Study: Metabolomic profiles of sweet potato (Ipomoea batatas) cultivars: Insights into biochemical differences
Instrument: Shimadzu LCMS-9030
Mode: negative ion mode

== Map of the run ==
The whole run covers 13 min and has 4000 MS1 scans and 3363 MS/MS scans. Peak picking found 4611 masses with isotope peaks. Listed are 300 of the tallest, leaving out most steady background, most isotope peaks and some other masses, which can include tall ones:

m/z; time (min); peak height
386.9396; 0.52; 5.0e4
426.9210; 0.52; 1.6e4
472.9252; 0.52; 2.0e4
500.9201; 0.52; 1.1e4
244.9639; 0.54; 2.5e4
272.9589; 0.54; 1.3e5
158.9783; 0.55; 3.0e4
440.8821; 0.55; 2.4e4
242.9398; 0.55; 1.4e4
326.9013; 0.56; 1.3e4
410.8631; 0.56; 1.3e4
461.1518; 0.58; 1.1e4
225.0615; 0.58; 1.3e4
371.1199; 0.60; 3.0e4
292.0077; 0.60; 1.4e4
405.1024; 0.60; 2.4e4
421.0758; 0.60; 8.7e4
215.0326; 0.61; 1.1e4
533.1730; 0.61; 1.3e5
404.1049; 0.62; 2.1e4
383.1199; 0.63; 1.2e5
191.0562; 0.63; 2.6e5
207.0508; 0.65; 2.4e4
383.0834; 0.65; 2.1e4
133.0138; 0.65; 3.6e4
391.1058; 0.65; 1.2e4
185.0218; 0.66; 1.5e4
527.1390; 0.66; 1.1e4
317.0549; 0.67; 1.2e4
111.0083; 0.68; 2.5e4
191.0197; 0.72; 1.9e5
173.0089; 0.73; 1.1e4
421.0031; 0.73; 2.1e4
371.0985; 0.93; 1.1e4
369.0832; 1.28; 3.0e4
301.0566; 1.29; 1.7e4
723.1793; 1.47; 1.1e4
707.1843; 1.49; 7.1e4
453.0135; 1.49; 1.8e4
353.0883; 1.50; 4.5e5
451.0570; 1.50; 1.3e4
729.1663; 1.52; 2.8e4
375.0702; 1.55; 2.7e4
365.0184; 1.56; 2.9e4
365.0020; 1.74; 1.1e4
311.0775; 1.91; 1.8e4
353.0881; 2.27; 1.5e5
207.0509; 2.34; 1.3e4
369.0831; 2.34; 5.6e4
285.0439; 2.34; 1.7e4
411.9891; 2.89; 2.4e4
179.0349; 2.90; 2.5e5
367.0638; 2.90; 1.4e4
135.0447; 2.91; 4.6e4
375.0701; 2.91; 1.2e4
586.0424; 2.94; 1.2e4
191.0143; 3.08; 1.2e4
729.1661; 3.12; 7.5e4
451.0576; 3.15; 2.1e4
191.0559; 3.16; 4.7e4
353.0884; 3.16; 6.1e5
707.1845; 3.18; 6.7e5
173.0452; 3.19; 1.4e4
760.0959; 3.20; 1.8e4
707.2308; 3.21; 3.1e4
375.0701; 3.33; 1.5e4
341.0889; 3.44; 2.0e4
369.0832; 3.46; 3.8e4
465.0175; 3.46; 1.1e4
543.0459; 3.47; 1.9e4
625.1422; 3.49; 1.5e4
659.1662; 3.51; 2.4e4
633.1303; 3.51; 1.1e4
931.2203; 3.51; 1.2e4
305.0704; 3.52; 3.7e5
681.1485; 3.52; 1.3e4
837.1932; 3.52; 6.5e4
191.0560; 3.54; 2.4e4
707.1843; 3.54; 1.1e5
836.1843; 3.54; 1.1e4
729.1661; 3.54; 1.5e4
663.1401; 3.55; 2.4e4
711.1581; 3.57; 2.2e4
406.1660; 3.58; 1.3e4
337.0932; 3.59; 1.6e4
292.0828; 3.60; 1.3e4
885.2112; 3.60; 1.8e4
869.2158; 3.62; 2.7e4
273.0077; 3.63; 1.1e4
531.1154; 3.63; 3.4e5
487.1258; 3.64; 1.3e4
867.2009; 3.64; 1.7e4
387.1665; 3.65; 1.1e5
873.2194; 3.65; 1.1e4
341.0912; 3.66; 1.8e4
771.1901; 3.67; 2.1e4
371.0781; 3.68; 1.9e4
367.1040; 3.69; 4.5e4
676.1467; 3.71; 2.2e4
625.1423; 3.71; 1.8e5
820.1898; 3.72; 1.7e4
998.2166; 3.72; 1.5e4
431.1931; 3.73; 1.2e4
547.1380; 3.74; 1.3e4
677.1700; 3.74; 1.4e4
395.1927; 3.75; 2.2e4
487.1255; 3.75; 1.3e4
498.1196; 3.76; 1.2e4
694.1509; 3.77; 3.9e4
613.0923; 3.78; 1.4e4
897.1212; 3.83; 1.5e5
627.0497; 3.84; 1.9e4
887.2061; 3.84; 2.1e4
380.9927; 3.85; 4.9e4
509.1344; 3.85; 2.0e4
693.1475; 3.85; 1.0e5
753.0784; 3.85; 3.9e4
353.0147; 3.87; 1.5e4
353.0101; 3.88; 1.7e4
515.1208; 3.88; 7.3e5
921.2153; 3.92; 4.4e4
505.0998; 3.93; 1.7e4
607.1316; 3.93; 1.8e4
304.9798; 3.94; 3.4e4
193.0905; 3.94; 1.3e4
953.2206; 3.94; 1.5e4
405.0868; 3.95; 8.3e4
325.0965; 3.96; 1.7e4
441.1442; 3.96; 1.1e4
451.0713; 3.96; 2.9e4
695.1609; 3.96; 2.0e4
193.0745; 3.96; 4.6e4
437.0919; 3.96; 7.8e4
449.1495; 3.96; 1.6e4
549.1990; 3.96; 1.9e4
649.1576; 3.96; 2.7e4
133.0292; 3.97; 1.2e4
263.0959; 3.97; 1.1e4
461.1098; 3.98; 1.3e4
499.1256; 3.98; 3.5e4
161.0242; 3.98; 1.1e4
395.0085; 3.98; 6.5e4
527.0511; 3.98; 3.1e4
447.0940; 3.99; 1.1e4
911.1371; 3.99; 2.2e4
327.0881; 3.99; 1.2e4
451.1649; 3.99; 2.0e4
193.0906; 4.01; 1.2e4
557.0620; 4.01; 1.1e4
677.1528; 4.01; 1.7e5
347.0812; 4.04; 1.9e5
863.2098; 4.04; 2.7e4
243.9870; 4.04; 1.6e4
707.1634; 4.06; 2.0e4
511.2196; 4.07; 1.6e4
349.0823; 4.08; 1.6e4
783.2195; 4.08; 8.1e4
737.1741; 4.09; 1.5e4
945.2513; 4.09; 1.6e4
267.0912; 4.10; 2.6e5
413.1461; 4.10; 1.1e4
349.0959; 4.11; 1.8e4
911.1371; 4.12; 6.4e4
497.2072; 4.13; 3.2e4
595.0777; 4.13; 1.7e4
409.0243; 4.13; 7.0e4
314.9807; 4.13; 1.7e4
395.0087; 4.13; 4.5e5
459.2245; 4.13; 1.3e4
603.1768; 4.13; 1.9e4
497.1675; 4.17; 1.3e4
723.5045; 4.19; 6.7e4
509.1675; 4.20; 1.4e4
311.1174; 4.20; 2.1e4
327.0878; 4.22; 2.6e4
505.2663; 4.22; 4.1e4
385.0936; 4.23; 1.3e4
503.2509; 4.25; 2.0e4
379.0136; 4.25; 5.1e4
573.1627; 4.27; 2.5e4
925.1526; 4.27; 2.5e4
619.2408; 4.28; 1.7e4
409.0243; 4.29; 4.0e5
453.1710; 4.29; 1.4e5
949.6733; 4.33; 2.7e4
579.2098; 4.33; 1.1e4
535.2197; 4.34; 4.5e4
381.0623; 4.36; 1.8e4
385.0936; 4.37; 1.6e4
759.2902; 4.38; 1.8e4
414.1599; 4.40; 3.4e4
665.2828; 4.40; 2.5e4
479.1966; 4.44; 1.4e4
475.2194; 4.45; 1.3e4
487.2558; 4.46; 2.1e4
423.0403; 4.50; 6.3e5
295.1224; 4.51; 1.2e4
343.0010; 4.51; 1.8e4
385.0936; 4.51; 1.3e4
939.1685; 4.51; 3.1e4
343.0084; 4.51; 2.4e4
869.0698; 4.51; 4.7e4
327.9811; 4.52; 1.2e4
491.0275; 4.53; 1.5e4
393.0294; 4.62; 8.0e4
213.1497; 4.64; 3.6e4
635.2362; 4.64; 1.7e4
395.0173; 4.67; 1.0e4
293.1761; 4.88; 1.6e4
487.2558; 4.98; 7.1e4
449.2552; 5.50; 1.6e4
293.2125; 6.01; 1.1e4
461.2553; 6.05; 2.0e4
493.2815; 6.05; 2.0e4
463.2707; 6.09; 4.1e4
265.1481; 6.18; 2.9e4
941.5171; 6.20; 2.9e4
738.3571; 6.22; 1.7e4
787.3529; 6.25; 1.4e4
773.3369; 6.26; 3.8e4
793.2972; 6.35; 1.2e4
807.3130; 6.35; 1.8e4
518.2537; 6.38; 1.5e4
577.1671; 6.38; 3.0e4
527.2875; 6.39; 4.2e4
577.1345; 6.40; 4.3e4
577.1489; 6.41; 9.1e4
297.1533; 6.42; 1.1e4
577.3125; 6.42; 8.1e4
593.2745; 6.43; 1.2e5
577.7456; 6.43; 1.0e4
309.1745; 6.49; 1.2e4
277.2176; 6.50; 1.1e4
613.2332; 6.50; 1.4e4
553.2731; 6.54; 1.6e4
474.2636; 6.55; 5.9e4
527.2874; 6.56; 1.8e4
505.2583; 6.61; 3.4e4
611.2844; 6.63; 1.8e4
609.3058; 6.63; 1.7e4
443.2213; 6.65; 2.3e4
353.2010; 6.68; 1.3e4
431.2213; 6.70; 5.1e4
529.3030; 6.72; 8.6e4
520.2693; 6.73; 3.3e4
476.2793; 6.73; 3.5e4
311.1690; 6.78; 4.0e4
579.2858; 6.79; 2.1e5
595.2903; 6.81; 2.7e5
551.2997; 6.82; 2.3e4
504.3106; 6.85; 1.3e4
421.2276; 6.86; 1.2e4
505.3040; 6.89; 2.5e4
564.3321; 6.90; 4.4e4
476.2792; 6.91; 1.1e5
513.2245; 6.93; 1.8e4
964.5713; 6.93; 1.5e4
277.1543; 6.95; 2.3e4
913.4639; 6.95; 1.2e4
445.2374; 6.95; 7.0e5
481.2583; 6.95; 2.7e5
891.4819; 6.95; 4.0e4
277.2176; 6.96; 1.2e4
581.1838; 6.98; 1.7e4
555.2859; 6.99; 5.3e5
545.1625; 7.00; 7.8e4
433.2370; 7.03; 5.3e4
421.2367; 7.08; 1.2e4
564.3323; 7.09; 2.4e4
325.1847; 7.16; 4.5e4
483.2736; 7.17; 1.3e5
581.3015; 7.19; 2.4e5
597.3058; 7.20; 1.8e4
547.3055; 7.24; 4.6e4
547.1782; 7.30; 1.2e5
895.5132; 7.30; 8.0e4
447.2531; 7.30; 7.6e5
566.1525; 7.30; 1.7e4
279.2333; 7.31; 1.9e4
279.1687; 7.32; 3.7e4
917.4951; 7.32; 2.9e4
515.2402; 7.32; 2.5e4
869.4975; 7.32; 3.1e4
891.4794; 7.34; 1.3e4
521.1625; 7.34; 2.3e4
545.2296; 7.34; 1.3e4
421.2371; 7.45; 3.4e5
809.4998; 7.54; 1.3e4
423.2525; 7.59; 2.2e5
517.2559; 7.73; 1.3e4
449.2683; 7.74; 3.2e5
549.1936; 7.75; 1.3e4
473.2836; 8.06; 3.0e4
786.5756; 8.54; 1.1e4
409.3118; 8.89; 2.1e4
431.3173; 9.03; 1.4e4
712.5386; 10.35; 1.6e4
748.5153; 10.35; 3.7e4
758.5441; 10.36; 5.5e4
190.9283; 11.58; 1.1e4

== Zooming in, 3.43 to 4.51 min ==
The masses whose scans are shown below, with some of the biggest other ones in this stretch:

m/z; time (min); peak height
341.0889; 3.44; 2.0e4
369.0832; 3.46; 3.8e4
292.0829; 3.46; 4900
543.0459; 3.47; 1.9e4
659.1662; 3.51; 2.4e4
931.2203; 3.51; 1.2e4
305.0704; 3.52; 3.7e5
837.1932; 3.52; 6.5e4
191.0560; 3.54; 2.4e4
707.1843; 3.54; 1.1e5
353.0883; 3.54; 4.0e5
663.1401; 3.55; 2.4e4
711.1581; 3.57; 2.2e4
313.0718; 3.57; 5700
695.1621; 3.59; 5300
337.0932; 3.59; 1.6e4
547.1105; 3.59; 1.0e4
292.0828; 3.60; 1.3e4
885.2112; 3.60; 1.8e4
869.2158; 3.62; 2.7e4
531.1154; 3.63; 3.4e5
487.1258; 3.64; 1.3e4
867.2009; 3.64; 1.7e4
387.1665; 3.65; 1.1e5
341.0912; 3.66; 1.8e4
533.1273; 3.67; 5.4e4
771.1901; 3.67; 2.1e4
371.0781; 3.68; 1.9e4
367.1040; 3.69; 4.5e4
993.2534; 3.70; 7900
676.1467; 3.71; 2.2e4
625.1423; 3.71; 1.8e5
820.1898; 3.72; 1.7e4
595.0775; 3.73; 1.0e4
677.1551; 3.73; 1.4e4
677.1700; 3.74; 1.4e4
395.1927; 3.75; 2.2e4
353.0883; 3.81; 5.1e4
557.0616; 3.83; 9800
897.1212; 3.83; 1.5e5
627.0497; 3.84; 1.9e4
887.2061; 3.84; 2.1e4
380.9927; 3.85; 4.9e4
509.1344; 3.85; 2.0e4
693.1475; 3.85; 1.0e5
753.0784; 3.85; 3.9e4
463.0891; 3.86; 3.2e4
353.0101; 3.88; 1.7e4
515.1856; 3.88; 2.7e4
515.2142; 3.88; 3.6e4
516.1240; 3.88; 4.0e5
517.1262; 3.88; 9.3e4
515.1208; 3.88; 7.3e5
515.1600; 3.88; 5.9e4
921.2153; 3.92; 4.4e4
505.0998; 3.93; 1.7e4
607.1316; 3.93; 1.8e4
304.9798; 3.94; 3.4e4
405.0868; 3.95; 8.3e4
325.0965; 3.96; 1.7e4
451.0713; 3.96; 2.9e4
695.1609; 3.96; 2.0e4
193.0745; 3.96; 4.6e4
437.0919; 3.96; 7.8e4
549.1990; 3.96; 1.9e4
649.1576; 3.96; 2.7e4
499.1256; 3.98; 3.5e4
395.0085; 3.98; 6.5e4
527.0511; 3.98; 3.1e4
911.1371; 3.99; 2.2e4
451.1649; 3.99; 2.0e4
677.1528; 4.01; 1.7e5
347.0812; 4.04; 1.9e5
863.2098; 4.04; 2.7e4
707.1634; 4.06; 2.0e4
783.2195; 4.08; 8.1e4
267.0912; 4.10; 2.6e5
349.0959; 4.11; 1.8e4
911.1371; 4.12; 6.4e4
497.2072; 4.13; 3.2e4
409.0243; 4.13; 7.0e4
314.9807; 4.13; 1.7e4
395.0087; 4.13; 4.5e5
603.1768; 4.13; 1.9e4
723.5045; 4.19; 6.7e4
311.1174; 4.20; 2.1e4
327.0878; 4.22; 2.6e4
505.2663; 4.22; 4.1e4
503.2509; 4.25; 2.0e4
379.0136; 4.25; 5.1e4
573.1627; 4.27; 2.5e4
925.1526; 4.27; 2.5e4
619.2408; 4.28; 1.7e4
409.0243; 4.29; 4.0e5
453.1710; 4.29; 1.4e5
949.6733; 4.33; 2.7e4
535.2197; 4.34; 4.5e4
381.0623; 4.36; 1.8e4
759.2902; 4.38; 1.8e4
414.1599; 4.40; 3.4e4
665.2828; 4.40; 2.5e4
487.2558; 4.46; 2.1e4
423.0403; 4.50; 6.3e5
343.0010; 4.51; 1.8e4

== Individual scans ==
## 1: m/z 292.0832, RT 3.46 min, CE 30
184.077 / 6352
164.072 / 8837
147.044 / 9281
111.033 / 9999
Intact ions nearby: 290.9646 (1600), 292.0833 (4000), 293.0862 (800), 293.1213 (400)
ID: Ion C14H14NO6-, likely [M-H]- of C14H15NO6; structure open. (p = 0.73). Likely class: Carboxylic acids and derivatives.
Structure candidates for C14H15NO6 [M-H]-, most likely first: O=C(CCC(=O)C(=O)O)NC(Cc1ccccc1)C(=O)O (in silico): 0.09 | O=C(O)CCC(=O)C(=O)NC(Cc1ccccc1)C(=O)O (in silico): 0.07 | none of these: 0.84
Peaks: m/z 111.033 C5H5NO2-• | m/z 147.044 C9H7O2- | m/z 164.072 C9H10NO2- | m/z 184.077 C12H10NO-

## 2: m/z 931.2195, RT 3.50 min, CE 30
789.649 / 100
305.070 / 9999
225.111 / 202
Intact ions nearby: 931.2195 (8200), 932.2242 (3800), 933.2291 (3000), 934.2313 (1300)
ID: Best ion formula, uncertain: C40H44NaO24-. Another ion of the same compound would help confirm this.

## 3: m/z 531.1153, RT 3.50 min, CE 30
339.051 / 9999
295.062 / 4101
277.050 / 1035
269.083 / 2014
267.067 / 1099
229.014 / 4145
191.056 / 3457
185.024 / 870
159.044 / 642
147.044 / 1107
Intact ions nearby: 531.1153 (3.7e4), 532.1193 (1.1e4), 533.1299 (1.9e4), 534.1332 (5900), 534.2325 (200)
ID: Ion formula C25H23O13-; adduct and structure open. (p = 0.99).
Peaks: m/z 147.044 C9H7O2- | m/z 159.044 C10H7O2- | m/z 191.056 C7H11O6- | m/z 267.067 C16H11O4- | m/z 269.083 C16H13O4- | m/z 277.050 C17H9O4- | m/z 295.062 C17H11O5- | m/z 339.051 C18H11O7-

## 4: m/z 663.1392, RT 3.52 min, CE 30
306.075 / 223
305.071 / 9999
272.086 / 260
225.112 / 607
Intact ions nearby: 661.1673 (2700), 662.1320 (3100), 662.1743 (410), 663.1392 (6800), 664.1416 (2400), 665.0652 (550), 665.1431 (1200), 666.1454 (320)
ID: Best ion formula, uncertain: C33H27O15-. Another ion of the same compound would help confirm this.

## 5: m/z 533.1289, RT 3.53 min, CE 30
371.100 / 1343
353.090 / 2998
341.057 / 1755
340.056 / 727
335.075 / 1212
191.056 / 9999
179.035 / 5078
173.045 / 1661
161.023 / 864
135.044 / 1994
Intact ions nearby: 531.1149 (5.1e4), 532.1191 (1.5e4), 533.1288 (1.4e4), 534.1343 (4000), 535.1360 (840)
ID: Ion formula C25H25O13-; adduct and structure open. (p = 0.98). Likely class: Organooxygen compounds.
Peaks: m/z 135.044 C8H7O2- | m/z 173.045 C7H9O5- | m/z 179.035 C9H7O4- | m/z 191.056 C7H11O6-

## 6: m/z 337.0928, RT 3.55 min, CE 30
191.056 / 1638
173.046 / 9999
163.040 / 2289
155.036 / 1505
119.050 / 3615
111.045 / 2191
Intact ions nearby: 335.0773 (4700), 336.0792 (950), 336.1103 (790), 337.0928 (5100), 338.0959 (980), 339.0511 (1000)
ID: [M-H]- of 4-P-Coumaroylquinic acid (C16H18O8); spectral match. O=C(O)C1(O)CC(O)C(OC(=O)C=Cc2ccc(O)cc2)C(O)C1. Belongs to Organooxygen compounds.
Peaks: m/z 111.045 C6H7O2- | m/z 119.050 C8H7O- (piece *C=Cc1ccc(O)cc1) | m/z 155.036 C7H7O4- | m/z 163.040 C9H7O3- coumarate | m/z 173.046 C7H9O5- (piece *C1C(O)CC(O)(C(=O)O)CC1O) | m/z 191.056 C7H11O6- quinate

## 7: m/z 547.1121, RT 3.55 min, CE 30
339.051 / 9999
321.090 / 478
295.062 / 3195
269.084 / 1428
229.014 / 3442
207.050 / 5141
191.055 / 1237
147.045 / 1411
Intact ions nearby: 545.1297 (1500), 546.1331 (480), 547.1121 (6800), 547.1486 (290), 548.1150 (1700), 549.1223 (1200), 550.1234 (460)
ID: Ion formula C25H23O14-; adduct and structure open. (p = 0.94).
Peaks: m/z 147.045 C9H7O2- | m/z 191.055 C7H11O6- | m/z 207.050 C7H11O7- | m/z 295.062 C17H11O5- | m/z 321.090 C23H13O2- | m/z 339.051 C18H11O7-

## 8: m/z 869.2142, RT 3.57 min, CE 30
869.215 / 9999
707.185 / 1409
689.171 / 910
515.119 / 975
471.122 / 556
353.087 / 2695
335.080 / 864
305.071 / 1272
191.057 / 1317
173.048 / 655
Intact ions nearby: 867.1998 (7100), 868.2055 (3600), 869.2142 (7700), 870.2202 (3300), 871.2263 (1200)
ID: Best ion formula, uncertain: C41H41O21-. (p = 0.73).
Peaks: m/z 305.071 C8H17O12- | m/z 353.087 C16H17O9- | m/z 515.119 C25H23O12- | m/z 689.171 C32H33O17- | m/z 707.185 C32H35O18- | m/z 869.215 C41H41O21- precursor

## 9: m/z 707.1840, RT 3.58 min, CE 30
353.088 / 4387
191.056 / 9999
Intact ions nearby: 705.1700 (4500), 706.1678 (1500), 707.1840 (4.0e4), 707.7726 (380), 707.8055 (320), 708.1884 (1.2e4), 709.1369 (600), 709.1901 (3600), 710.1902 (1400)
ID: Ion formula C32H35O18-; adduct and structure open. (p = 1.00). Likely class: Organooxygen compounds.
Peaks: m/z 191.056 C7H11O6- | m/z 353.088 C16H17O9-

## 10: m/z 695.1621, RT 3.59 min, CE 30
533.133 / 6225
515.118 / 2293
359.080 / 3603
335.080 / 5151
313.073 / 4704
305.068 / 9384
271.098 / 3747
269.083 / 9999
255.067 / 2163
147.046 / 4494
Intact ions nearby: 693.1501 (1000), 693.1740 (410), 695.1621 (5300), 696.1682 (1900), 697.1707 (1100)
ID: Ion formula C34H31O16-; adduct and structure open. This scan alone may not settle the call.

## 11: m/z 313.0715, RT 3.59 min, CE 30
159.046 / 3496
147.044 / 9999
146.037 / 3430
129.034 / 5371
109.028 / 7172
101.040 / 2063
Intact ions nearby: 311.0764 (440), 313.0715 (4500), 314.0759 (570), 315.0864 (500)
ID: Ion formula C17H13O6-; adduct and structure open. (p = 1.00).
Peaks: m/z 101.040 C8H5- | m/z 129.034 C9H5O- | m/z 146.037 C9H6O2-• | m/z 147.044 C9H7O2-

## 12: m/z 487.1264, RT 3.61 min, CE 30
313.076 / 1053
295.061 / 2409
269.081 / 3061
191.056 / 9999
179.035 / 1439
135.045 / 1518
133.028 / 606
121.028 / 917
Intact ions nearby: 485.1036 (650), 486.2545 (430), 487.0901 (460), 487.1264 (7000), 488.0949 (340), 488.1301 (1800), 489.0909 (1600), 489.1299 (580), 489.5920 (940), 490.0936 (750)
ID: Ion formula C24H23O11-; adduct and structure open. Another ion of the same compound would help confirm this. (p = 0.90).
Peaks: m/z 135.045 C8H7O2- | m/z 179.035 C9H7O4- | m/z 191.056 C7H11O6- | m/z 269.081 C16H13O4- | m/z 295.061 C17H11O5-

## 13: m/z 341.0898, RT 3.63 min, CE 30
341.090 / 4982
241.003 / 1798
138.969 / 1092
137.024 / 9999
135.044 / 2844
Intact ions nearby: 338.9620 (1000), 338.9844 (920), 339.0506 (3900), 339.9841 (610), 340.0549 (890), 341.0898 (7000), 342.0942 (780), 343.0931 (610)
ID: Best ion formula, uncertain: C15H17O9-. This scan alone may not settle the call. (p = 0.79).
Peaks: m/z 135.044 C8H7O2- | m/z 137.024 C7H5O3- | m/z 341.090 C15H17O9- precursor

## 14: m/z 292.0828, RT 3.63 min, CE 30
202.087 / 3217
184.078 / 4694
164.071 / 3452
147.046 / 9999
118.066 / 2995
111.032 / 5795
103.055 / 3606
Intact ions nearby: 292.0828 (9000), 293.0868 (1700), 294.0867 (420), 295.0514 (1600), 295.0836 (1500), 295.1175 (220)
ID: Ion C14H14NO6-, likely [M-H]- of C14H15NO6; structure open. (p = 1.00). Likely class: Carboxylic acids and derivatives.
Structure candidates for C14H15NO6 [M-H]-, most likely first: O=C(CCC(=O)C(=O)O)NC(Cc1ccccc1)C(=O)O (in silico): 0.19 | O=C(O)CCC(=O)C(=O)NC(Cc1ccccc1)C(=O)O (in silico): 0.04 | none of these: 0.77
Peaks: m/z 103.055 C8H7- | m/z 111.032 C5H5NO2-• | m/z 118.066 C8H8N- | m/z 147.046 C9H7O2- | m/z 164.071 C9H10NO2- | m/z 202.087 C12H12NO2- (C2H2O4 lost)

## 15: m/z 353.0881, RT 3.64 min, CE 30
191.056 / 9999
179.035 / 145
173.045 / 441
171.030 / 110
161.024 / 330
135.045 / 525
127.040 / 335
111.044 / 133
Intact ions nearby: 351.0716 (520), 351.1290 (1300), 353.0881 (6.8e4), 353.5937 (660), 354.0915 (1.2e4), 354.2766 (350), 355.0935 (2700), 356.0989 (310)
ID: [M-H]-, C16H18O9, O=C(C=Cc1ccc(O)c(O)c1)OC1CC(O)(C(=O)O)CC(O)C1O, Chlorogenic Acid [level 2] Ambiguous: 1-Caffeoylquinic acid (O=C(C=Cc1ccc(O)c(O)c1)OC1(C(=O)O)CC(O)C(O)C(O)C1) fits too. (Organic oxygen compounds / Organooxygen compounds).
Peaks: m/z 111.044 C6H7O2- | m/z 127.040 C6H7O3- | m/z 135.045 C8H7O2- | m/z 161.024 C9H5O3- | m/z 171.030 C7H7O5- | m/z 173.045 C7H9O5- | m/z 191.056 C7H11O6-

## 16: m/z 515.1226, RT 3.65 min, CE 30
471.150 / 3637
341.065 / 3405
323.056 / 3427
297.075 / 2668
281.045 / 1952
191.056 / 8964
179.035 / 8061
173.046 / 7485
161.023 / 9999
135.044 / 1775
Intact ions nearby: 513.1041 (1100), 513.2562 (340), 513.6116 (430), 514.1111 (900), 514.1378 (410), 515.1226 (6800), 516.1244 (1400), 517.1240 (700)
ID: Ion formula C25H23O12-; adduct and structure open. (p = 0.99). Likely class: Organooxygen compounds. May be an in-source fragment.
Peaks: m/z 135.044 C8H7O2- | m/z 173.046 C7H9O5- | m/z 179.035 C9H7O4- | m/z 191.056 C7H11O6- | m/z 281.045 C16H9O5- | m/z 297.075 C17H13O5- | m/z 323.056 C18H11O6- | m/z 341.065 C18H13O7-

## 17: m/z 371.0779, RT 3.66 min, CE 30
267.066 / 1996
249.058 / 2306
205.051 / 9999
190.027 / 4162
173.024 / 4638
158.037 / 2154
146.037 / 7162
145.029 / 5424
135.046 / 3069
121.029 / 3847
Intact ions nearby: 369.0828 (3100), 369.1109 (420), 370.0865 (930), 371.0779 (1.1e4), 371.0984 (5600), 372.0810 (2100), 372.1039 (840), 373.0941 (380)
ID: Ion C19H15O8-, likely [M-H]- of C19H16O8; structure open. (p = 0.98).
Structure candidates for C19H16O8 [M-H]-, most likely first: COC(=O)C1OC(=O)C(=Cc2ccc(O)c(O)c2)C1c1ccc(O)c(O)c1: 0.07 | COC(=O)C1C(=Cc2ccc(O)c(O)c2)C(=O)OC1c1ccc(O)c(O)c1 (in silico): 0.07 | none of these: 0.86
Peaks: m/z 121.029 C7H5O2- | m/z 145.029 C9H5O2- | m/z 146.037 C9H6O2-• | m/z 158.037 C10H6O2-• | m/z 190.027 C10H6O4-• | m/z 205.051 C11H9O4- | m/z 267.066 C16H11O4-

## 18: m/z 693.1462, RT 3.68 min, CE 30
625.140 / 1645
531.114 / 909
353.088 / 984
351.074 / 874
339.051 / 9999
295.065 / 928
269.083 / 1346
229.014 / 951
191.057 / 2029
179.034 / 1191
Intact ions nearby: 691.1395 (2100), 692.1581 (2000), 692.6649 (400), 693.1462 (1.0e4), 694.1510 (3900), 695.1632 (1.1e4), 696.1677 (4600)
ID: Ion C34H29O16-, likely [M-H]- of C34H30O16; structure open. (p = 0.93).
Peaks: m/z 179.034 C9H7O4- | m/z 295.065 C10H15O10- | m/z 339.051 C18H11O7- | m/z 353.088 C16H17O9- | m/z 531.114 C25H23O13-

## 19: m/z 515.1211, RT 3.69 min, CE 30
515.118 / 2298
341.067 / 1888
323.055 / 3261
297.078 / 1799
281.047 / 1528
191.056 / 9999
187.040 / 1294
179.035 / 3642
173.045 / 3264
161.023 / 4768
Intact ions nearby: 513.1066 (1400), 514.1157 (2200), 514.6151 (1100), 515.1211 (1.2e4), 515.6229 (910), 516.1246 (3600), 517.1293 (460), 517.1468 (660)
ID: Ion formula C25H23O12-; adduct and structure open. (p = 0.99). Likely class: Organooxygen compounds. May be an in-source fragment.
Peaks: m/z 173.045 C7H9O5- | m/z 179.035 C9H7O4- | m/z 187.040 C11H7O3- | m/z 191.056 C7H11O6- | m/z 281.047 C16H9O5- | m/z 297.078 C17H13O5- | m/z 323.055 C18H11O6- | m/z 341.067 C18H13O7- | m/z 515.118 C25H23O12- precursor

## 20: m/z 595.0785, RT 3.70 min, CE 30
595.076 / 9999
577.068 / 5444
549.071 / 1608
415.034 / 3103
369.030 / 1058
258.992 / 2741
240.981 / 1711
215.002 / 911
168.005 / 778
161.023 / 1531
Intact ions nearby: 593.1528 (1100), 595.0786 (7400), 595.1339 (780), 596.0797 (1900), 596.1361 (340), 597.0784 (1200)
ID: Ion formula C25H23O15S-; adduct and structure open. (p = 0.98). Likely class: Organooxygen compounds.
Peaks: m/z 215.002 C8H7O5S- | m/z 240.981 C9H5O6S- | m/z 258.992 C9H7O7S- | m/z 415.034 C16H15O11S- | m/z 549.071 C24H21O13S- (CH2O2 lost) | m/z 595.076 C25H23O15S- precursor

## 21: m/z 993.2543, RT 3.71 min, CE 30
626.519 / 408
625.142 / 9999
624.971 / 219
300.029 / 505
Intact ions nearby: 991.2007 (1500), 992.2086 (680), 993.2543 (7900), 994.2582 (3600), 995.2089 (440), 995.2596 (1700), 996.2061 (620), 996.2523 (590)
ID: Tentatively COc1cc(C=CC(=O)OCC2OC(Oc3cc(-c4oc5cc(O)cc(O)c5c(=O)c4OC4OC(CO)C(O)C(O)C4O)ccc3OC3OC(CO)C(O)C(O)C3O)C(O)C(O)C2O)cc(OC)c1O or a related isomer (C44H50O26, [M-H]-). (p = 0.51). Likely class: Flavonoids.
Structure candidates for C44H50O26 [M-H]-, most likely first: COc1cc(C=CC(=O)OCC2OC(Oc3cc(-c4oc5cc(O)cc(O)c5c(=O)c4OC4OC(CO)C(O)C(O)C4O)ccc3OC3OC(CO)C(O)C(O)C3O)C(O)C(O)C2O)cc(OC)c1O: 0.14 | COc1cc(C=CC(=O)OCC2OC(OC3C(OC4C(Oc5c(-c6ccc(O)c(O)c6)oc6cc(O)cc(O)c6c5=O)OC(CO)C(O)C4O)OC(CO)C(O)C3O)C(O)C(O)C2O)cc(OC)c1O: 0.06 | none of these: 0.80
Peaks: m/z 625.142 C27H29O17-

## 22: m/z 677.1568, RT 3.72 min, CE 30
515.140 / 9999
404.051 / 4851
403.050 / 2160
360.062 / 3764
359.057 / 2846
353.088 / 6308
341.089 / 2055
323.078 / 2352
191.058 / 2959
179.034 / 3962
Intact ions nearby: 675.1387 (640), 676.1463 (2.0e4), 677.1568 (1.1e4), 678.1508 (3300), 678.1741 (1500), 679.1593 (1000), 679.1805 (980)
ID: Best ion formula, uncertain: C27H33O20-. (p = 0.74).
Peaks: m/z 179.034 C9H7O4- | m/z 323.078 C15H15O8- | m/z 341.089 C15H17O9- | m/z 353.088 C16H17O9- | m/z 359.057 C21H11O6- | m/z 360.062 C21H12O6-• | m/z 403.050 C15H15O13- | m/z 515.140 C22H27O14-

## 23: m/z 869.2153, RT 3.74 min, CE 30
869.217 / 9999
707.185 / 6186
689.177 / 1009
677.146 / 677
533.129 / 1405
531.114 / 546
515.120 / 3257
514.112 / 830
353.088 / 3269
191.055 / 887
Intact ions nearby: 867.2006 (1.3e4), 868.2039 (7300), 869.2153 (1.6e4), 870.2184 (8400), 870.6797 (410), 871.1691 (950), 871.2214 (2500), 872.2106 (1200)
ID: Ion formula C41H41O21-; adduct and structure open. (p = 0.91).
Peaks: m/z 191.055 C7H11O6- | m/z 353.088 C16H17O9- | m/z 514.112 C25H22O12-• | m/z 515.120 C25H23O12- | m/z 531.114 C25H23O13- | m/z 533.129 C25H25O13- | m/z 677.146 C34H29O15- | m/z 707.185 C32H35O18- | m/z 869.217 C41H41O21- precursor

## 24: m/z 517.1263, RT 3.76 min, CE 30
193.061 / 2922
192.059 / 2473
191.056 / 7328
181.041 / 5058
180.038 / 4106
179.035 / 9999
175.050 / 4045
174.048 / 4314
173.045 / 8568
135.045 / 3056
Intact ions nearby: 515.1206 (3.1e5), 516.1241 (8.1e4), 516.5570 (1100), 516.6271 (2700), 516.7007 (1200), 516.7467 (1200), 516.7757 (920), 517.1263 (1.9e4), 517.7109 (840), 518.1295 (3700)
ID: [M-H]- of C25H24O12: Isochlorogenic acid A, O=C(C=Cc1ccc(O)c(O)c1)OC1CC(O)(C(=O)O)CC(OC(=O)C=Cc2ccc(O)c(O)c2)C1O, or an isomer much like it. The selected precursor is its M+2 isotope peak. (p = 0.91)

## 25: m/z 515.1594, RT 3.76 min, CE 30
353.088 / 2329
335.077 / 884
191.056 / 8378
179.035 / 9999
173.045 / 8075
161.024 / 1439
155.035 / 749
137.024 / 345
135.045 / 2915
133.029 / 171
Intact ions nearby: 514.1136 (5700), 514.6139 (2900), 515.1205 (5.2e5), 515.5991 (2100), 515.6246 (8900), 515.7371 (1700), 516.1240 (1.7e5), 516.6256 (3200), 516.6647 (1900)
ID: Ion C26H27O11-, likely [M-H]- of C26H28O11; structure open. (p = 0.79) The spectrum may be mixed.
Peaks: m/z 135.045 C8H7O2- | m/z 155.035 C7H7O4- | m/z 161.024 C9H5O3- | m/z 173.045 C7H9O5- | m/z 179.035 C9H7O4- | m/z 191.056 C7H11O6- | m/z 335.077 C16H15O8- | m/z 353.088 C16H17O9-

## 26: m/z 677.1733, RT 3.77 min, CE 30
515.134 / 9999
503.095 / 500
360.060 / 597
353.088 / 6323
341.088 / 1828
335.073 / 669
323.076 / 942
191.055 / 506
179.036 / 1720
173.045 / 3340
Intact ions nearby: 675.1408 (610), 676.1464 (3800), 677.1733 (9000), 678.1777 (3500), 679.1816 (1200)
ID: Ion C31H33O17-, likely [M-H]- of C31H34O17; structure open. (p = 0.99). Likely class: Organooxygen compounds.
Structure candidates for C31H34O17 [M-H]-, most likely first: O=C(C=Cc1ccc(O)c(O)c1)OC1CC(O)(C(=O)O)CC(O)C1OC(=O)C=Cc1ccc(OC2OC(CO)C(O)C(O)C2O)c(O)c1: 0.16 | O=C(C=Cc1ccc(OC2OC(CO)C(O)C(O)C2O)c(O)c1)OC1CC(OC(=O)C=Cc2ccc(O)c(O)c2)(C(=O)O)CC(O)C1O: 0.04 | none of these: 0.80
Peaks: m/z 173.045 C7H9O5- | m/z 191.055 C7H11O6- | m/z 323.076 C15H15O8- | m/z 341.088 C15H17O9- | m/z 353.088 C16H17O9- | m/z 515.134 C29H23O9-

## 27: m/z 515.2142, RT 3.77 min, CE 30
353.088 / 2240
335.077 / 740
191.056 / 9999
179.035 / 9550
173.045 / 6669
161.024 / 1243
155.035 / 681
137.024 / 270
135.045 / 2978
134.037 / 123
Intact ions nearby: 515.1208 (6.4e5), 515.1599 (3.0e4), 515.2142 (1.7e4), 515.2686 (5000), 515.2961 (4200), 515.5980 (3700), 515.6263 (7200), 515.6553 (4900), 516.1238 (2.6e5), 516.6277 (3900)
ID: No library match. Ranked ion formulas (unconfirmed): C24H35O12-, score 0.92. If right, neutral C24H36O12, [M-H]-. Assuming C24H35O12-: peaks explained: 353.088 C16H17O9-, 191.056 C7H11O6-, 179.035 C9H7O4-, 173.045 C7H9O5-, 161.024 C9H5O3-, 155.035 C7H7O4-, 135.045 C8H7O2-. The spectrum may be mixed.

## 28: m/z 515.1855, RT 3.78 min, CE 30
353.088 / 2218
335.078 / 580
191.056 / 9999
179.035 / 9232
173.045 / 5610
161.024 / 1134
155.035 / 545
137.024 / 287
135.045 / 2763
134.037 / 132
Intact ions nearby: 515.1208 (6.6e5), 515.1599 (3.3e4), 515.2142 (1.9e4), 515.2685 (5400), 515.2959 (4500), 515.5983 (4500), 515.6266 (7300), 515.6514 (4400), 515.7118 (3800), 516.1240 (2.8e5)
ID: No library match. Ranked ion formulas (unconfirmed): C26H31N2O7S-, score 0.20. The spectrum may be mixed.

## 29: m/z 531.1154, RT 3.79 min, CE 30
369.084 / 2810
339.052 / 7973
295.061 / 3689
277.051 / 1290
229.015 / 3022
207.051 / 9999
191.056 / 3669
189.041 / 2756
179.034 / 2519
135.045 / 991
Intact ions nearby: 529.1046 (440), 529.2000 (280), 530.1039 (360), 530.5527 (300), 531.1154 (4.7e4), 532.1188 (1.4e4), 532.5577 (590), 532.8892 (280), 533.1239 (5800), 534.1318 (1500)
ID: Ion C25H23O13-, likely [M-H]- of C25H24O13; structure open. (p = 1.00).
Structure candidates for C25H24O13 [M-H]-, most likely first: O=C(O)CC1OCC(O)C(O)C1OC(=O)C1=Cc2cc(O)c(O)cc2C(c2ccc(O)c(O)c2)C1C(=O)O: 0.33 | none of these: 0.67
Peaks: m/z 135.045 C8H7O2- | m/z 179.034 C9H7O4- | m/z 189.041 C7H9O6- | m/z 191.056 C7H11O6- | m/z 207.051 C7H11O7- | m/z 277.051 C17H9O4- | m/z 295.061 C17H11O5- | m/z 339.052 C18H11O7- | m/z 369.084 C16H17O10-

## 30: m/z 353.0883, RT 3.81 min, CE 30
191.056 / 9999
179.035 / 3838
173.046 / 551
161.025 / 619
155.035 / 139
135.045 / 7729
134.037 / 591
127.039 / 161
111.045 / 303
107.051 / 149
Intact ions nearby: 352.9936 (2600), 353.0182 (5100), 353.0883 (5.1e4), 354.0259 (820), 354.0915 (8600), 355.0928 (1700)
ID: C16H18O9, seen as [M-H]-. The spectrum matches Chlorogenic Acid, O=C(C=Cc1ccc(O)c(O)c1)OC1CC(O)(C(=O)O)CC(O)C1O (MSI level 2). Class: Organooxygen compounds.
Peaks: m/z 107.051 C7H7O- | m/z 111.045 C6H7O2- | m/z 135.045 C8H7O2- (piece *C=Cc1ccc(O)c(O)c1) | m/z 155.035 C7H7O4- | m/z 173.046 C7H9O5- (piece *C1CC(O)(C(=O)O)CC(O)C1O) | m/z 179.035 C9H7O4- caffeate | m/z 191.056 C7H11O6- quinate

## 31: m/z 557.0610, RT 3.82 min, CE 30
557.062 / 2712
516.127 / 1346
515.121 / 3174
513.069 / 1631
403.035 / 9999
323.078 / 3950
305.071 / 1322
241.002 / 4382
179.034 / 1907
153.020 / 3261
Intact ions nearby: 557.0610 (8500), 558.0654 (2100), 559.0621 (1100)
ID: Ion C22H21O15S-, likely [M-H]- of C22H22O15S; structure open. (p = 0.97).
Structure candidates for C22H22O15S [M-H]-, most likely first: O=C(C=Cc1ccc(O)c(O)c1)OCC1OC(Oc2ccc(C(=O)O)cc2O)C(O)C(OS(=O)(=O)O)C1O (in silico): 0.10 | none of these: 0.90
Peaks: m/z 153.020 C7H5O4- | m/z 179.034 C9H7O4- | m/z 241.002 C6H9O8S- | m/z 323.078 C15H15O8- | m/z 403.035 C15H15O11S- | m/z 513.069 C21H21O13S- (CO2 lost) | m/z 557.062 C22H21O15S- precursor

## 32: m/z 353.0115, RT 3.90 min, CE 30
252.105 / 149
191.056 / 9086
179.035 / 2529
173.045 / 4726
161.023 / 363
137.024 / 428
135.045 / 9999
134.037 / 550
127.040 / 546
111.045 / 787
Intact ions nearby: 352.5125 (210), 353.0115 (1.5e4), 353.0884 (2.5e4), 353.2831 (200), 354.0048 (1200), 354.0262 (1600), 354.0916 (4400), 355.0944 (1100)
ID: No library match. Ranked ion formulas (unconfirmed): C10H13N2O8S2-, score 0.09. Small ions: 127.040 C6H7O3-, 111.045 C6H7O2-. The spectrum may be mixed.

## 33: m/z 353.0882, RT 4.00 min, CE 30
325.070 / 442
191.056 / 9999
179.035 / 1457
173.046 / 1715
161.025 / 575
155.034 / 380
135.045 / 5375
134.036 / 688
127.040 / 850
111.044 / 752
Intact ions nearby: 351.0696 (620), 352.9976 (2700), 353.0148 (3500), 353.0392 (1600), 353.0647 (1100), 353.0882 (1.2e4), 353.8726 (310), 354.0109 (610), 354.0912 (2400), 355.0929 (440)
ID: Putatively Chlorogenic Acid (C16H18O9, [M-H]-): O=C(C=Cc1ccc(O)c(O)c1)OC1CC(O)(C(=O)O)CC(O)C1O Ambiguous: Cryptochlorogenic acid (O=C(C=Cc1ccc(O)c(O)c1)OC1C(O)CC(O)(C(=O)O)CC1O) fits too. Compound class: Organic oxygen compounds > Organooxygen compounds.
Peaks: m/z 111.044 C6H7O2- | m/z 127.040 C6H7O3- | m/z 135.045 C8H7O2- | m/z 173.046 C7H9O5- | m/z 179.035 C9H7O4- | m/z 191.056 C7H11O6-

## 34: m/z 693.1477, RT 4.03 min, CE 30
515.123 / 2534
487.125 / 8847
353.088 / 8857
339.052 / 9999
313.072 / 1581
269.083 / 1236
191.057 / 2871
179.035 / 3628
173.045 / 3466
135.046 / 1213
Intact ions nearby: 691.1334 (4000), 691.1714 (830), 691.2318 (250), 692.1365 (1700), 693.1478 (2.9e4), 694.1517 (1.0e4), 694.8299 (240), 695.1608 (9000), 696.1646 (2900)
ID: Ion formula C34H29O16-; adduct and structure open. (p = 0.98).
Peaks: m/z 135.046 C8H7O2- | m/z 173.045 C7H9O5- | m/z 179.035 C9H7O4- | m/z 191.057 C7H11O6- | m/z 269.083 C16H13O4- | m/z 313.072 C17H13O6- | m/z 339.052 C18H11O7- | m/z 353.088 C16H17O9- | m/z 487.125 C24H23O11-

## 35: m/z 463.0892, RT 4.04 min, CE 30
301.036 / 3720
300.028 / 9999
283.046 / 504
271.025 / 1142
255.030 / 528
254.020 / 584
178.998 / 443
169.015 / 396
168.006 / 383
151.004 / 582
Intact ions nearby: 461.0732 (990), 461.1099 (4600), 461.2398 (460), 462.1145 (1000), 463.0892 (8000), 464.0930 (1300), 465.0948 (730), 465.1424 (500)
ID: [M-H]-, C21H20O12, O=c1c(OC2OC(CO)C(O)C(O)C2O)c(-c2ccc(O)c(O)c2)oc2cc(O)cc(O)c12, Hyperoside [level 2] Alternative with the same formula: Isoquercitroside (O=c1c(OC2OC(C(O)CO)C(O)C2O)c(-c2ccc(O)c(O)c2)oc2cc(O)cc(O)c12). Belongs to Phenylpropanoids and polyketides > Flavonoids.
Peaks: m/z 300.028 C15H8O7-• | m/z 301.036 C15H9O7-

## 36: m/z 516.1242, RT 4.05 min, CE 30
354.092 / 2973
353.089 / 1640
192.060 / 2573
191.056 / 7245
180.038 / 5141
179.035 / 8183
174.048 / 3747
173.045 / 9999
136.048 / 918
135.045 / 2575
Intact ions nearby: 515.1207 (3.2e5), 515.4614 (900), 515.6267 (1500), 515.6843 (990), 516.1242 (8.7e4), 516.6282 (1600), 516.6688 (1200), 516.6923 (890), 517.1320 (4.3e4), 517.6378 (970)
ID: Likely 3,4-di-O-caffeoylquinic acid, O=C(C=Cc1ccc(O)c(O)c1)OC1CC(O)(C(=O)O)CC(O)C1OC(=O)C=Cc1ccc(O)c(O)c1 (C25H24O12, [M-H]-). (p = 0.74) Likely class: Organooxygen compounds. The selected precursor is its M+1 isotope peak.

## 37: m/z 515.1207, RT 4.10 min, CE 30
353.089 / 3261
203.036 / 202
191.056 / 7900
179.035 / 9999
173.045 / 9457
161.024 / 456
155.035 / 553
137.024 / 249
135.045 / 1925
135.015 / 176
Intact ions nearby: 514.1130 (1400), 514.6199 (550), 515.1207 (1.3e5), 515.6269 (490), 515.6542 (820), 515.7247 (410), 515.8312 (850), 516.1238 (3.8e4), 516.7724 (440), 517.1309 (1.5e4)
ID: 3,4-di-O-caffeoylquinic acid, C25H24O12, [M-H]-, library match (level 2). SMILES O=C(C=Cc1ccc(O)c(O)c1)OC1CC(O)(C(=O)O)CC(O)C1OC(=O)C=Cc1ccc(O)c(O)c1. Compound class: Organic oxygen compounds / Organooxygen compounds.
Peaks: m/z 135.045 C8H7O2- (piece *C=Cc1ccc(O)c(O)c1) | m/z 137.024 C7H5O3- | m/z 155.035 C7H7O4- | m/z 161.024 C9H5O3- (piece *C(=O)C=Cc1ccc(O)c(O)c1) | m/z 173.045 C7H9O5- | m/z 179.035 C9H7O4- caffeate | m/z 191.056 C7H11O6- quinate | m/z 353.089 C16H17O9-

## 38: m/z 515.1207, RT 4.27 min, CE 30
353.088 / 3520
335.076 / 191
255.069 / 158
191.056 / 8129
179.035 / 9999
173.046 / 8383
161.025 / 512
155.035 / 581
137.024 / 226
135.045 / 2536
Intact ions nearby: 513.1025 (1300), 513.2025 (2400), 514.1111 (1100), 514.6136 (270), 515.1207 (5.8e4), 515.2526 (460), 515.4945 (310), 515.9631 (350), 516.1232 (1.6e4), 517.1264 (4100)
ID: Level 2: 3,4-di-O-caffeoylquinic acid | C25H24O12 | [M-H]- | O=C(C=Cc1ccc(O)c(O)c1)OC1CC(O)(C(=O)O)CC(O)C1OC(=O)C=Cc1ccc(O)c(O)c1 Alternative with the same formula: Isochlorogenic acid A (O=C(C=Cc1ccc(O)c(O)c1)OC1CC(O)(C(=O)O)CC(OC(=O)C=Cc2ccc(O)c(O)c2)C1O). Class: Organic oxygen compounds > Organooxygen compounds.
Peaks: m/z 135.045 C8H7O2- | m/z 137.024 C7H5O3- | m/z 155.035 C7H7O4- | m/z 161.025 C9H5O3- | m/z 173.046 C7H9O5- | m/z 179.035 C9H7O4- | m/z 191.056 C7H11O6- | m/z 335.076 C16H15O8- | m/z 353.088 C16H17O9-

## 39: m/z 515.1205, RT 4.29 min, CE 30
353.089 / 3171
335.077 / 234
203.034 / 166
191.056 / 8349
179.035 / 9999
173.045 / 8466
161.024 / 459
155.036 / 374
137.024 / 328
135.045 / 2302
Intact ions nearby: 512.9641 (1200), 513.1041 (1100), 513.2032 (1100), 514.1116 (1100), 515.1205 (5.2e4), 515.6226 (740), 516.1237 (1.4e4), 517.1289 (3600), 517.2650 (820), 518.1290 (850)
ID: [M-H]-, C25H24O12, O=C(C=Cc1ccc(O)c(O)c1)OC1CC(O)(C(=O)O)CC(O)C1OC(=O)C=Cc1ccc(O)c(O)c1, 3,4-di-O-caffeoylquinic acid [level 2] Isomers are not excluded. (Organooxygen compounds).
Peaks: m/z 135.045 C8H7O2- (piece *C=Cc1ccc(O)c(O)c1) | m/z 137.024 C7H5O3- | m/z 161.024 C9H5O3- (piece *C(=O)C=Cc1ccc(O)c(O)c1) | m/z 173.045 C7H9O5- | m/z 179.035 C9H7O4- caffeate | m/z 191.056 C7H11O6- quinate | m/z 203.034 C11H7O4- | m/z 335.077 C16H15O8- | m/z 353.089 C16H17O9-

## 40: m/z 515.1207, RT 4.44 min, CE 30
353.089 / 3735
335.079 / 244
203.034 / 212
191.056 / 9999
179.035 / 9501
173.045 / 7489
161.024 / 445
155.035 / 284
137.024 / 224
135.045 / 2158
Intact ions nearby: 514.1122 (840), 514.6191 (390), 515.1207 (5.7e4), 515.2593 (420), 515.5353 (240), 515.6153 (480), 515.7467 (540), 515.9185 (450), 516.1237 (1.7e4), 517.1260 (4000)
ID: C25H24O12, seen as [M-H]-. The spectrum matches 3,4-di-O-caffeoylquinic acid, O=C(C=Cc1ccc(O)c(O)c1)OC1CC(O)(C(=O)O)CC(O)C1OC(=O)C=Cc1ccc(O)c(O)c1 (MSI level 2). Alternative with the same formula: Isochlorogenic acid A (O=C(C=Cc1ccc(O)c(O)c1)OC1CC(O)(C(=O)O)CC(OC(=O)C=Cc2ccc(O)c(O)c2)C1O). Belongs to Organooxygen compounds.
Peaks: m/z 135.045 C8H7O2- | m/z 137.024 C7H5O3- | m/z 155.035 C7H7O4- | m/z 161.024 C9H5O3- | m/z 173.045 C7H9O5- | m/z 179.035 C9H7O4- | m/z 191.056 C7H11O6- | m/z 203.034 C11H7O4- | m/z 353.089 C16H17O9-

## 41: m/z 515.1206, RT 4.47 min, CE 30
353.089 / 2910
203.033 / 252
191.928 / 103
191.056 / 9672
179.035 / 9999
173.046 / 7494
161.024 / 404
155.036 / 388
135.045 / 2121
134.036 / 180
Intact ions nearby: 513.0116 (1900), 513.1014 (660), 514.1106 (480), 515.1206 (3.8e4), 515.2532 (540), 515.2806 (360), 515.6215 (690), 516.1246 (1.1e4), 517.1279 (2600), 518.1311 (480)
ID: Likely 3,4-di-O-caffeoylquinic acid, O=C(C=Cc1ccc(O)c(O)c1)OC1CC(O)(C(=O)O)CC(O)C1OC(=O)C=Cc1ccc(O)c(O)c1 (C25H24O12, [M-H]-). (p = 0.70). Likely class: Organooxygen compounds.
Structure candidates for C25H24O12 [M-H]-, most likely first: 3,4-di-O-caffeoylquinic acid, O=C(C=Cc1ccc(O)c(O)c1)OC1CC(O)(C(=O)O)CC(O)C1OC(=O)C=Cc1ccc(O)c(O)c1: 0.70 | Isochlorogenic acid A, O=C(C=Cc1ccc(O)c(O)c1)OC1CC(O)(C(=O)O)CC(OC(=O)C=Cc2ccc(O)c(O)c2)C1O: 0.05 | none of these: 0.25
Peaks: m/z 135.045 C8H7O2- (piece *C=Cc1ccc(O)c(O)c1) | m/z 161.024 C9H5O3- (piece *C(=O)C=Cc1ccc(O)c(O)c1) | m/z 173.046 C7H9O5- | m/z 179.035 C9H7O4- caffeate | m/z 191.056 C7H11O6- quinate | m/z 353.089 C16H17O9-

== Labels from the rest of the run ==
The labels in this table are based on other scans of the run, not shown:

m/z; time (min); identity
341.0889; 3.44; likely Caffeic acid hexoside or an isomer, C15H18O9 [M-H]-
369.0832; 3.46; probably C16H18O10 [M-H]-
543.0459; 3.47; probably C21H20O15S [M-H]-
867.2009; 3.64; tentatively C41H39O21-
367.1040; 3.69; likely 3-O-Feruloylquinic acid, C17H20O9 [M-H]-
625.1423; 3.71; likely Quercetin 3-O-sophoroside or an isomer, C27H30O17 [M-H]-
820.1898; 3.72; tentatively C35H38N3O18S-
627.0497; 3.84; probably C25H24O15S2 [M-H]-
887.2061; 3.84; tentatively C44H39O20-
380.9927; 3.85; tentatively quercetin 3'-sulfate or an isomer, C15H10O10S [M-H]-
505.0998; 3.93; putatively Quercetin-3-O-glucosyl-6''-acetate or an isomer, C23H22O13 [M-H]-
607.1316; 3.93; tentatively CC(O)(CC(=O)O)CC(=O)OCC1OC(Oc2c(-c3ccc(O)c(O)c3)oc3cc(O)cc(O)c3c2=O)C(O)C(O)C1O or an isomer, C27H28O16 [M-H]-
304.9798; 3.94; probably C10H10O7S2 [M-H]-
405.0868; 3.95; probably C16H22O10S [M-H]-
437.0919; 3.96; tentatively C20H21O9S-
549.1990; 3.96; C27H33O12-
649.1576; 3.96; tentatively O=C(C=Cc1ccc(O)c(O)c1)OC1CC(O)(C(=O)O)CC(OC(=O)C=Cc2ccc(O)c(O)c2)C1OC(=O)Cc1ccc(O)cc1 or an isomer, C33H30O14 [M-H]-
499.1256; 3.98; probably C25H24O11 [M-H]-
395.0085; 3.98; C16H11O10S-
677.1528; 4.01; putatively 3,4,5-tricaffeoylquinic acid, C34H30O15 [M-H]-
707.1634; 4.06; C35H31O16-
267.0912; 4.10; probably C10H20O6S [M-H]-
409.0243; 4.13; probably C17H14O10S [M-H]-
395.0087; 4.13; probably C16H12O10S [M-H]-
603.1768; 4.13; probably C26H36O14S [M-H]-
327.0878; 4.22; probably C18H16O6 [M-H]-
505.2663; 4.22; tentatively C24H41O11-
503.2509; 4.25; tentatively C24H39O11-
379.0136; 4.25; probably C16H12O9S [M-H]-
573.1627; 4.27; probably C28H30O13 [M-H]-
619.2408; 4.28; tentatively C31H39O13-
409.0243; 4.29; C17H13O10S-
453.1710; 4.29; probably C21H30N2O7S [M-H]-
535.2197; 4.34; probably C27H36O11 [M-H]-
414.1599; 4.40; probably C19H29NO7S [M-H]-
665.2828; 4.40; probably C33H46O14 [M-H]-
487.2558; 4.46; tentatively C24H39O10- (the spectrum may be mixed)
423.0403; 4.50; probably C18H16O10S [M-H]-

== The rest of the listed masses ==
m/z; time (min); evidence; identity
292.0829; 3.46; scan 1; probably C14H15NO6 [M-H]-
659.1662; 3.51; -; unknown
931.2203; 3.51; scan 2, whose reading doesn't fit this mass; unknown
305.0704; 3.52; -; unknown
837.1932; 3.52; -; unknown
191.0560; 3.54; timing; probably an in-source fragment of the molecule that gives 353.0883 (putatively Chlorogenic Acid or an isomer)
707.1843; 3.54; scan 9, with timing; probably [2M-H]- of the molecule that gives 353.0883 (putatively Chlorogenic Acid or an isomer)
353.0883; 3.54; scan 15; putatively Chlorogenic Acid or an isomer, C16H18O9 [M-H]-
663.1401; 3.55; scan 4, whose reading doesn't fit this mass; unknown
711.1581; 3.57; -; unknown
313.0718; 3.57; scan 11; C17H13O6-
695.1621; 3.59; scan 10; probably C34H31O16-
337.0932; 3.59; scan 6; putatively 4-P-Coumaroylquinic acid, C16H18O8 [M-H]-
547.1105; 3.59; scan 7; C25H23O14-
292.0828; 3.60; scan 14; probably C14H15NO6 [M-H]-
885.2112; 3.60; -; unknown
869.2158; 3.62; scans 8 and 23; tentatively C41H41O21-
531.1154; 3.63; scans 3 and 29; probably C25H24O13 [M-H]-
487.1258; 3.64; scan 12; probably C24H23O11-
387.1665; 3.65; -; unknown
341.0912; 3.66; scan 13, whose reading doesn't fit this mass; unknown
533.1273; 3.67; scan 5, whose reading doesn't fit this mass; unknown
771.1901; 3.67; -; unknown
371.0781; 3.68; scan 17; probably C19H16O8 [M-H]-
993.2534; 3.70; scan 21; tentatively COc1cc(C=CC(=O)OCC2OC(Oc3cc(-c4oc5cc(O)cc(O)c5c(=O)c4OC4OC(CO)C(O)C(O)C4O)ccc3OC3OC(CO)C(O)C(O)C3O)C(O)C(O)C2O)cc(OC)c1O or an isomer, C44H50O26 [M-H]-
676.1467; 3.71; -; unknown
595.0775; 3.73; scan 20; C25H23O15S-
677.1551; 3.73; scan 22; tentatively C27H33O20-
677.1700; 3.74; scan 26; probably C31H34O17 [M-H]-
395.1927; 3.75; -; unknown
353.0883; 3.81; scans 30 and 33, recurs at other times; putatively Chlorogenic Acid, C16H18O9 [M-H]- (perhaps background, or a peak's tail)
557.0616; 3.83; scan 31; probably C22H22O15S [M-H]-
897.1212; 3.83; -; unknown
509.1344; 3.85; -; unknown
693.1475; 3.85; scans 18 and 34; probably C34H30O16 [M-H]-
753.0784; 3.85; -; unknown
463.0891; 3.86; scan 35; putatively Hyperoside or an isomer, C21H20O12 [M-H]-
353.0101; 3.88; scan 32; unknown
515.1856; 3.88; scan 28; unknown
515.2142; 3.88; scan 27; unknown
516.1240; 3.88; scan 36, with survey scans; probably an isotope peak of 515.1208
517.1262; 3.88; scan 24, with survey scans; probably an isotope peak of 515.1208
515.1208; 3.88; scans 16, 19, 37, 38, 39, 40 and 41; putatively 3,4-di-O-caffeoylquinic acid, C25H24O12 [M-H]-
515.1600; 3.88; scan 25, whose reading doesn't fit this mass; unknown
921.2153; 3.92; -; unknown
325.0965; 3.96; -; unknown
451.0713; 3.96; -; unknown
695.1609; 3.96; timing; probably [M+HCOO]- of the molecule that gives 649.1576 (C33H30O14)
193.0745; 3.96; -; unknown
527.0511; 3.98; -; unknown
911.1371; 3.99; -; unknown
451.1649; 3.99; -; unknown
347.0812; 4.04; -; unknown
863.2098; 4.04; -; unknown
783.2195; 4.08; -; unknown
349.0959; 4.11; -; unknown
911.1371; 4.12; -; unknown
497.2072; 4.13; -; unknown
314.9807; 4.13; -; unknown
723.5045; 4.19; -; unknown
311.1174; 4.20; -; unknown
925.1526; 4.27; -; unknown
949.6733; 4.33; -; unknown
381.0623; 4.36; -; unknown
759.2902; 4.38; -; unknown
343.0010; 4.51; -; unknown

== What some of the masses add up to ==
- At 3.54 min, 3 masses probably come from one molecule, putatively Chlorogenic Acid or an isomer (C16H18O9): 353.0883 [M-H]-, 707.1843 [2M-H]- and 191.0560 fragment.
- At 3.96 min, 2 masses probably come from one molecule, tentatively O=C(C=Cc1ccc(O)c(O)c1)OC1CC(O)(C(=O)O)CC(OC(=O)C=Cc2ccc(O)c(O)c2)C1OC(=O)Cc1ccc(O)cc1 or an isomer (C33H30O14): 649.1576 [M-H]- and 695.1609 [M+HCOO]-.